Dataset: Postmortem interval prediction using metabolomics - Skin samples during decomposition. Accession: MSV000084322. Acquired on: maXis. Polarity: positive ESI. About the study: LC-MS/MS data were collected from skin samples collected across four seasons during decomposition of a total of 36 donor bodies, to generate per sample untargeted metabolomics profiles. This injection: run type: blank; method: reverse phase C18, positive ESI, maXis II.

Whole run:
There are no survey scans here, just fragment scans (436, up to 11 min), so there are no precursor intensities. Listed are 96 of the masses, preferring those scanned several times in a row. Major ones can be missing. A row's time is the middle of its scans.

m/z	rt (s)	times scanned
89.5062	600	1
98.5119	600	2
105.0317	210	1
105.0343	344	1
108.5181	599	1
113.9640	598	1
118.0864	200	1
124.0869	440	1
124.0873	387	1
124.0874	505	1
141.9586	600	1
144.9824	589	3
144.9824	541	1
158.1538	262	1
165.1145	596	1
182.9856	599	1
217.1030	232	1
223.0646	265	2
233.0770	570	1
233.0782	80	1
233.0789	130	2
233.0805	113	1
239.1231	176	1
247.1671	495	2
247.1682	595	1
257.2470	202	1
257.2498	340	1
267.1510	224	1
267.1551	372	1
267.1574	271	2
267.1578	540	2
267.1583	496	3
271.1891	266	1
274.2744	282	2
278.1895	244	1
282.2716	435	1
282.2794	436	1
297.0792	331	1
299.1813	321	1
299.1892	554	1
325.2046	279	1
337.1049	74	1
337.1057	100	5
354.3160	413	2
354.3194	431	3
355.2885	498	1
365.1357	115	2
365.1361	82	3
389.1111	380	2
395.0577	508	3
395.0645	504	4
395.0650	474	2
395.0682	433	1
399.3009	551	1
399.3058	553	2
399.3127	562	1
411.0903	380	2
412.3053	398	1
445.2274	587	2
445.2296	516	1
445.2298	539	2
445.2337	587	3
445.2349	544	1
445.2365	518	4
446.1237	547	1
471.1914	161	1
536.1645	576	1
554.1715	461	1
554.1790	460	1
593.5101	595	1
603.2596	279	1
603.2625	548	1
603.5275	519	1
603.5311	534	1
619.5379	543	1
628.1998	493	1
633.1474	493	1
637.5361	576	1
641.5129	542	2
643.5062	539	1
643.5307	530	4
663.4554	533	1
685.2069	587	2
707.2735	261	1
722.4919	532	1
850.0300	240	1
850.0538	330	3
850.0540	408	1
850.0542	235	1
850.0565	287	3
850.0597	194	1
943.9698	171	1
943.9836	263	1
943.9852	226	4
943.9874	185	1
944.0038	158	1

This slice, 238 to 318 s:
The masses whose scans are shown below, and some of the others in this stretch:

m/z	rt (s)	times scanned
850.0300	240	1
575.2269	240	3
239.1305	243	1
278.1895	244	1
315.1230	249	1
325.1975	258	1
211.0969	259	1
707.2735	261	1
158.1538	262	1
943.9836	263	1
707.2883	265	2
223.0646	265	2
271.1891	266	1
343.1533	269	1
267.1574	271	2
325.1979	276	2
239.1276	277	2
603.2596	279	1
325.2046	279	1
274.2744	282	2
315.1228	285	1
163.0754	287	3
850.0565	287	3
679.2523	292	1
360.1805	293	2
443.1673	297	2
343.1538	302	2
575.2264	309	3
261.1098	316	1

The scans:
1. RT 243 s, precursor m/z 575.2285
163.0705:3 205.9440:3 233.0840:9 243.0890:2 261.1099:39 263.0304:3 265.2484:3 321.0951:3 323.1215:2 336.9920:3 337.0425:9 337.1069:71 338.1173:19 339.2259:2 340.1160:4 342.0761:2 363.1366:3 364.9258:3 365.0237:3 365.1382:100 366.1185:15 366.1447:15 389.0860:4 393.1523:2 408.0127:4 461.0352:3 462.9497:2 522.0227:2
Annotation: Likely formula C31H36O9 ([M+Na]+, ion C31H36NaO9+). A better scan would help confirm this.

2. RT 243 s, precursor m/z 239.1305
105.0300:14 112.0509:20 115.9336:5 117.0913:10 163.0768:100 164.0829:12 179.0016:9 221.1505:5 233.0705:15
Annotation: Likely formula C13H18O4 ([M+H]+, ion C13H19O4+).
Peak formulas, by exact mass:
  m/z 117.0913 C6H13O2+ loss of C7H6O2
  m/z 163.0768 C10H11O2+ loss of C3H8O2
Structure candidates for C13H18O4 [M+H]+, most likely first:
  3-(3-hydroxypropoxy)propyl benzoate, O=C(OCCCOCCCO)c1ccccc1, p=17%
  1-(2-hydroxypropoxy)propan-2-yl benzoate, CC(O)COCC(C)OC(=O)c1ccccc1, p=9%
  1-(1-hydroxypropan-2-yloxy)propan-2-yl benzoate, CC(CO)OCC(C)OC(=O)c1ccccc1, p=7%
  2-(2-hydroxypropoxy)propyl benzoate, CC(O)COC(C)COC(=O)c1ccccc1, p=6%
  none of these, p=61%

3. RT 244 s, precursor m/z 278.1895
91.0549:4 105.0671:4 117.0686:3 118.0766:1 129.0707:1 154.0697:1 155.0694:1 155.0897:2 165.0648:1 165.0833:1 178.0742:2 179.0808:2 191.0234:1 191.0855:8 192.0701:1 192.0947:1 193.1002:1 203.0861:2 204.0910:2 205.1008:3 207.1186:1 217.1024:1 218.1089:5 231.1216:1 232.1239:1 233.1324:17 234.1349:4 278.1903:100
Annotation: Best ion formula, uncertain: C20H24N+. A better scan would help confirm this.
Peak formulas, by exact mass:
  m/z 91.0549 C7H7+ loss of C13H17N
  m/z 117.0686 C9H9+ loss of C11H15N
  m/z 129.0707 C10H9+ loss of C10H15N
  m/z 191.0855 C15H11+ loss of C5H13N
  m/z 193.1002 C15H13+ loss of C5H11N
  m/z 205.1008 C16H13+ loss of C4H11N
  m/z 207.1186 C16H15+ loss of C4H9N
  m/z 233.1324 C18H17+ loss of C2H7N
  m/z 278.1903 C20H24N+ precursor

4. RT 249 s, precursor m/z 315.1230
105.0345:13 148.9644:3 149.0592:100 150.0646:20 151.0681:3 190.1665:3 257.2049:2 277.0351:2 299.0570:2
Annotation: Tentatively Diethylene glycol dibenzoate, O=C(OCCOCCOC(=O)c1ccccc1)c1ccccc1 (C18H18O5, [M+H]+). A better scan would help confirm this.
Peak formulas, by exact mass:
  m/z 105.0345 C7H5O+
  m/z 149.0592 C9H9O2+ loss of C9H10O3
Structure candidates for C18H18O5 [M+H]+, most likely first:
  Diethylene glycol dibenzoate, O=C(OCCOCCOC(=O)c1ccccc1)c1ccccc1, p=50%
  none of these, p=50%

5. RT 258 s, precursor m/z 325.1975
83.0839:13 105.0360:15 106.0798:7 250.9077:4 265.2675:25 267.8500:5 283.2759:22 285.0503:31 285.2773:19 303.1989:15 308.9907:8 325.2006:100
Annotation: Best ion formula, uncertain: C18H29O5+. A better scan would help confirm this.

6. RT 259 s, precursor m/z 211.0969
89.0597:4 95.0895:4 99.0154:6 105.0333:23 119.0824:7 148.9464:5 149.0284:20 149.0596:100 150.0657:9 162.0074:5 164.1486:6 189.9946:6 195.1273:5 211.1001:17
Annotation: Likely 2-(2-Hydroxyethoxy)ethyl benzoate, O=C(OCCOCCO)c1ccccc1 (C11H14O4, [M+H]+). Class: Benzene and substituted derivatives. A better scan would help confirm this.
Peak formulas, by exact mass:
  m/z 89.0597 C4H9O2+ loss of C7H6O2
  m/z 105.0333 C7H5O+ benzoyl
  m/z 149.0596 C9H9O2+ loss of C2H6O2
Structure candidates for C11H14O4 [M+H]+, most likely first:
  2-(2-Hydroxyethoxy)ethyl benzoate, O=C(OCCOCCO)c1ccccc1, p=77%
  none of these, p=23%

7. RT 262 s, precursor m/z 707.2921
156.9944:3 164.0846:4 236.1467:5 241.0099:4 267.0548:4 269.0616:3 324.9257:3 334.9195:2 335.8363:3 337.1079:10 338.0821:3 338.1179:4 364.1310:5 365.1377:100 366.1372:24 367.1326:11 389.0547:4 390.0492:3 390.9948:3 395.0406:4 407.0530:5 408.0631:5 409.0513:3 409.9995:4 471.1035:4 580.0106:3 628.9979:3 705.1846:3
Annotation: No annotation.

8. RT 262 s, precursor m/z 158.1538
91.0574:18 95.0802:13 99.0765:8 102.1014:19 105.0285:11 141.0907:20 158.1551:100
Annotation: Best ion formula, uncertain: C9H20NO+. A better scan would help confirm this.

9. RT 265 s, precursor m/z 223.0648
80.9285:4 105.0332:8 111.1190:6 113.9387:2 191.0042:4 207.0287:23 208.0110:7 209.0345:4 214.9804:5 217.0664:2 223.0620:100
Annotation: Likely siloxane background ion. A better scan would help confirm this.

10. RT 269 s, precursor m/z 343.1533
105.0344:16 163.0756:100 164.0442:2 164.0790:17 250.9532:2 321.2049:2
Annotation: Likely Di(propylene glycol) dibenzoate, CC(COCC(C)OC(=O)c1ccccc1)OC(=O)c1ccccc1 (C20H22O5, [M+H]+). A better scan would help confirm this.
Peak formulas, by exact mass:
  m/z 105.0344 C7H5O+ benzoyl
  m/z 163.0756 C10H11O2+ loss of C10H12O3
Structure candidates for C20H22O5 [M+H]+, most likely first:
  Di(propylene glycol) dibenzoate, CC(COCC(C)OC(=O)c1ccccc1)OC(=O)c1ccccc1, p=74%
  2-(2-benzoyloxypropoxy)propyl benzoate, CC(COC(=O)c1ccccc1)OCC(C)OC(=O)c1ccccc1, p=4%
  none of these, p=22%

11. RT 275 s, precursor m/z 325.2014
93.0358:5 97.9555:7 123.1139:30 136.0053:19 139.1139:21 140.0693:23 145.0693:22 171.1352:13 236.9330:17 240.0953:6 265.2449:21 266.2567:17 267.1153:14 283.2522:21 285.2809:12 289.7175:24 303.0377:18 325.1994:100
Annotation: Best ion formula, uncertain: C18H29O5+. A better scan would help confirm this. Much of the strong signal is not assigned to this ion.

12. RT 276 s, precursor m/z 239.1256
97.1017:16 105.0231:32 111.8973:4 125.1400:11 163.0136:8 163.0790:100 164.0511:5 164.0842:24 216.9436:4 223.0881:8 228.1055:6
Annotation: Composition C13H19O4+; not identified further. A better scan would help confirm this. Much of the strong signal is not assigned to this ion.

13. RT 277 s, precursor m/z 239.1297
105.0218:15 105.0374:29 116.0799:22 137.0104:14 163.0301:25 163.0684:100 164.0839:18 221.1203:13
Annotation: Best ion formula, uncertain: C13H19O4+. A better scan would help confirm this. Much of the strong signal is not assigned to this ion.

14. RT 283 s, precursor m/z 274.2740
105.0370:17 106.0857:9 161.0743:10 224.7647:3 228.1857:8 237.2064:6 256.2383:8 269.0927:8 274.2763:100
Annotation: Best ion formula, uncertain: C16H36NO2+.

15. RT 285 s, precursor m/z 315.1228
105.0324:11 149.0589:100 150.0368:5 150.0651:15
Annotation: Likely Diethylene glycol dibenzoate, O=C(OCCOCCOC(=O)c1ccccc1)c1ccccc1 (C18H18O5, [M+H]+).
Peak formulas, by exact mass:
  m/z 105.0324 C7H5O+ benzoyl
  m/z 149.0589 C9H9O2+ loss of C9H10O3
Structure candidates for C18H18O5 [M+H]+, most likely first:
  Diethylene glycol dibenzoate, O=C(OCCOCCOC(=O)c1ccccc1)c1ccccc1, p=84%
  none of these, p=16%

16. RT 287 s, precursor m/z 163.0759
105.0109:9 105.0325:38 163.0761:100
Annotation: Composition C10H11O2+; not identified further.
Peak formulas, by exact mass:
  m/z 105.0325 C7H5O+ loss of C3H6O
  m/z 163.0761 C10H11O2+ precursor
Structure candidates, most likely first:
  Benzoylacetone, CC(=O)CC(=O)c1ccccc1 as [M+H]+, p=23%
  Allyl benzoate, C=CCOC(=O)c1ccccc1 as [M+H]+, p=10%
  3-hydroxypropyl benzoate, O=C(OCCCO)c1ccccc1 as [M+H-H2O]+, p=9%
  none of these, p=58%

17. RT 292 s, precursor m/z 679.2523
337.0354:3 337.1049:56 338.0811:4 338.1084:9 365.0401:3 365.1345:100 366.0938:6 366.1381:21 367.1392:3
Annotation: Tentative formulas, best first: C40H39O10+ 0.19.

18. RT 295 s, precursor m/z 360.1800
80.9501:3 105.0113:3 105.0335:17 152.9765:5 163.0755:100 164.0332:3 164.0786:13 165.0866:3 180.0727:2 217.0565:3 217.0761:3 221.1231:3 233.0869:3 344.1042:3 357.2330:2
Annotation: [M+NH4]+ of C20H22O5; a weak lead is Di(propylene glycol) dibenzoate, CC(COCC(C)OC(=O)c1ccccc1)OC(=O)c1ccccc1 or something close to it. A better scan would help confirm this.
Peak formulas, by exact mass:
  m/z 105.0335 C7H5O+
  m/z 163.0755 C10H11O2+ loss of C10H15NO3
Structure candidates for C20H22O5 [M+NH4]+, most likely first:
  Di(propylene glycol) dibenzoate, CC(COCC(C)OC(=O)c1ccccc1)OC(=O)c1ccccc1, p=26%
  2-(2-benzoyloxypropoxy)propyl benzoate, CC(COC(=O)c1ccccc1)OCC(C)OC(=O)c1ccccc1, p=9%
  2-(1-benzoyloxypropan-2-yloxy)propyl benzoate, CC(COC(=O)c1ccccc1)OC(C)COC(=O)c1ccccc1, p=8%
  3-(3-benzoyloxypropoxy)propyl benzoate, O=C(OCCCOCCCOC(=O)c1ccccc1)c1ccccc1, p=6%
  none of these, p=51%

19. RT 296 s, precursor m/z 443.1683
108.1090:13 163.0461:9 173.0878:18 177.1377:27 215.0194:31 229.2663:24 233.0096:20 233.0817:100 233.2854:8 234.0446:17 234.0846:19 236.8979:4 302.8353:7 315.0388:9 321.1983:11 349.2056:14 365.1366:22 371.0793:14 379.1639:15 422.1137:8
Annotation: Best ion formula, uncertain: C22H28NaO8+. A better scan would help confirm this.
Peak formulas, by exact mass:
  m/z 215.0194 C8H7O7+
  m/z 233.0817 C13H13O4+

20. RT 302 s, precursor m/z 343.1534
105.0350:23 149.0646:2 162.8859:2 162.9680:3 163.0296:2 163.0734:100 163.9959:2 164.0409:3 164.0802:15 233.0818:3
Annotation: Composition C20H23O5+; not identified further. A better scan would help confirm this. Much of the strong signal is not assigned to this ion.

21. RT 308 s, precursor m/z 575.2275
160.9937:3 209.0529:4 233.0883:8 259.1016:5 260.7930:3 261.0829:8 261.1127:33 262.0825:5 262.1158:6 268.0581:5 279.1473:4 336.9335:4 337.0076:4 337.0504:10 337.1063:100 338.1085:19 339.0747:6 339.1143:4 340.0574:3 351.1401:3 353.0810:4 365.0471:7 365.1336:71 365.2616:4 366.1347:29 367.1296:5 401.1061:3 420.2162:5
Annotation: Likely formula C31H36O9 ([M+Na]+, ion C31H36NaO9+).
Peak formulas, by exact mass:
  m/z 259.1016 C8H19O9+
  m/z 337.0504 C13H14NaO9+
  m/z 339.0747 C15H15O9+
  m/z 365.1336 C20H22NaO5+
  m/z 367.1296 C23H20NaO3+

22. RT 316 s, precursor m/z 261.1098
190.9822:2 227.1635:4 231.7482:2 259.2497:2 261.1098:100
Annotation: Best ion formula, uncertain: C13H18NaO4+. This ion alone may not settle the call.

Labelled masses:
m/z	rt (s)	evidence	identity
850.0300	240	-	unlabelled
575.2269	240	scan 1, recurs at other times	probably C31H36O9 [M+Na]+ (perhaps background, or a peak's tail)
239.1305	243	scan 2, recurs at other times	probably C13H18O4 [M+H]+ (perhaps background, or a peak's tail)
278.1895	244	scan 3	tentatively C20H24N+
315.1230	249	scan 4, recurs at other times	tentatively Diethylene glycol dibenzoate, C18H18O5 [M+H]+, usually a lab contaminant (perhaps background, or a peak's tail)
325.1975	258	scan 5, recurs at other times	tentatively C18H29O5+ (perhaps background, or a peak's tail)
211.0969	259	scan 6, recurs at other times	likely 2-(2-Hydroxyethoxy)ethyl benzoate, C11H14O4 [M+H]+, usually a lab contaminant (perhaps background, or a peak's tail)
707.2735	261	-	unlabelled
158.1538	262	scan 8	tentatively C9H20NO+
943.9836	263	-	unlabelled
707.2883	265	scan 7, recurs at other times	unlabelled (perhaps background, or a peak's tail)
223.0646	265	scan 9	probably a siloxane background ion
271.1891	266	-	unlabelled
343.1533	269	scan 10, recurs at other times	likely Di(propylene glycol) dibenzoate, C20H22O5 [M+H]+, usually a lab contaminant (perhaps background, or a peak's tail)
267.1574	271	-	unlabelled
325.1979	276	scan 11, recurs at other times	tentatively C18H29O5+ (the spectrum may be mixed) (perhaps background, or a peak's tail)
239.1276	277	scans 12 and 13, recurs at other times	probably C13H19O4+ (the spectrum may be mixed) (perhaps background, or a peak's tail)
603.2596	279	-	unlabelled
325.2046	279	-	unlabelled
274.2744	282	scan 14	tentatively C16H36NO2+
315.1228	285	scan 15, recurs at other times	likely Diethylene glycol dibenzoate, C18H18O5 [M+H]+, usually a lab contaminant (perhaps background, or a peak's tail)
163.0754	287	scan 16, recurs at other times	C10H11O2+ (perhaps background, or a peak's tail)
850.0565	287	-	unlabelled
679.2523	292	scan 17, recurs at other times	unlabelled (perhaps background, or a peak's tail)
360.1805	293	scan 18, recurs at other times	tentatively Di(propylene glycol) dibenzoate or an isomer, C20H22O5 [M+NH4]+, usually a lab contaminant (perhaps background, or a peak's tail)
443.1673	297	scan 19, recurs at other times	tentatively C22H28NaO8+ (perhaps background, or a peak's tail)
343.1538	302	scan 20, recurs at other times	probably C20H23O5+ (the spectrum may be mixed) (perhaps background, or a peak's tail)
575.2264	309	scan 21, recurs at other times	probably C31H36O9 [M+Na]+ (perhaps background, or a peak's tail)
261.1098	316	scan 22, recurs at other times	tentatively C13H18NaO4+ (perhaps background, or a peak's tail)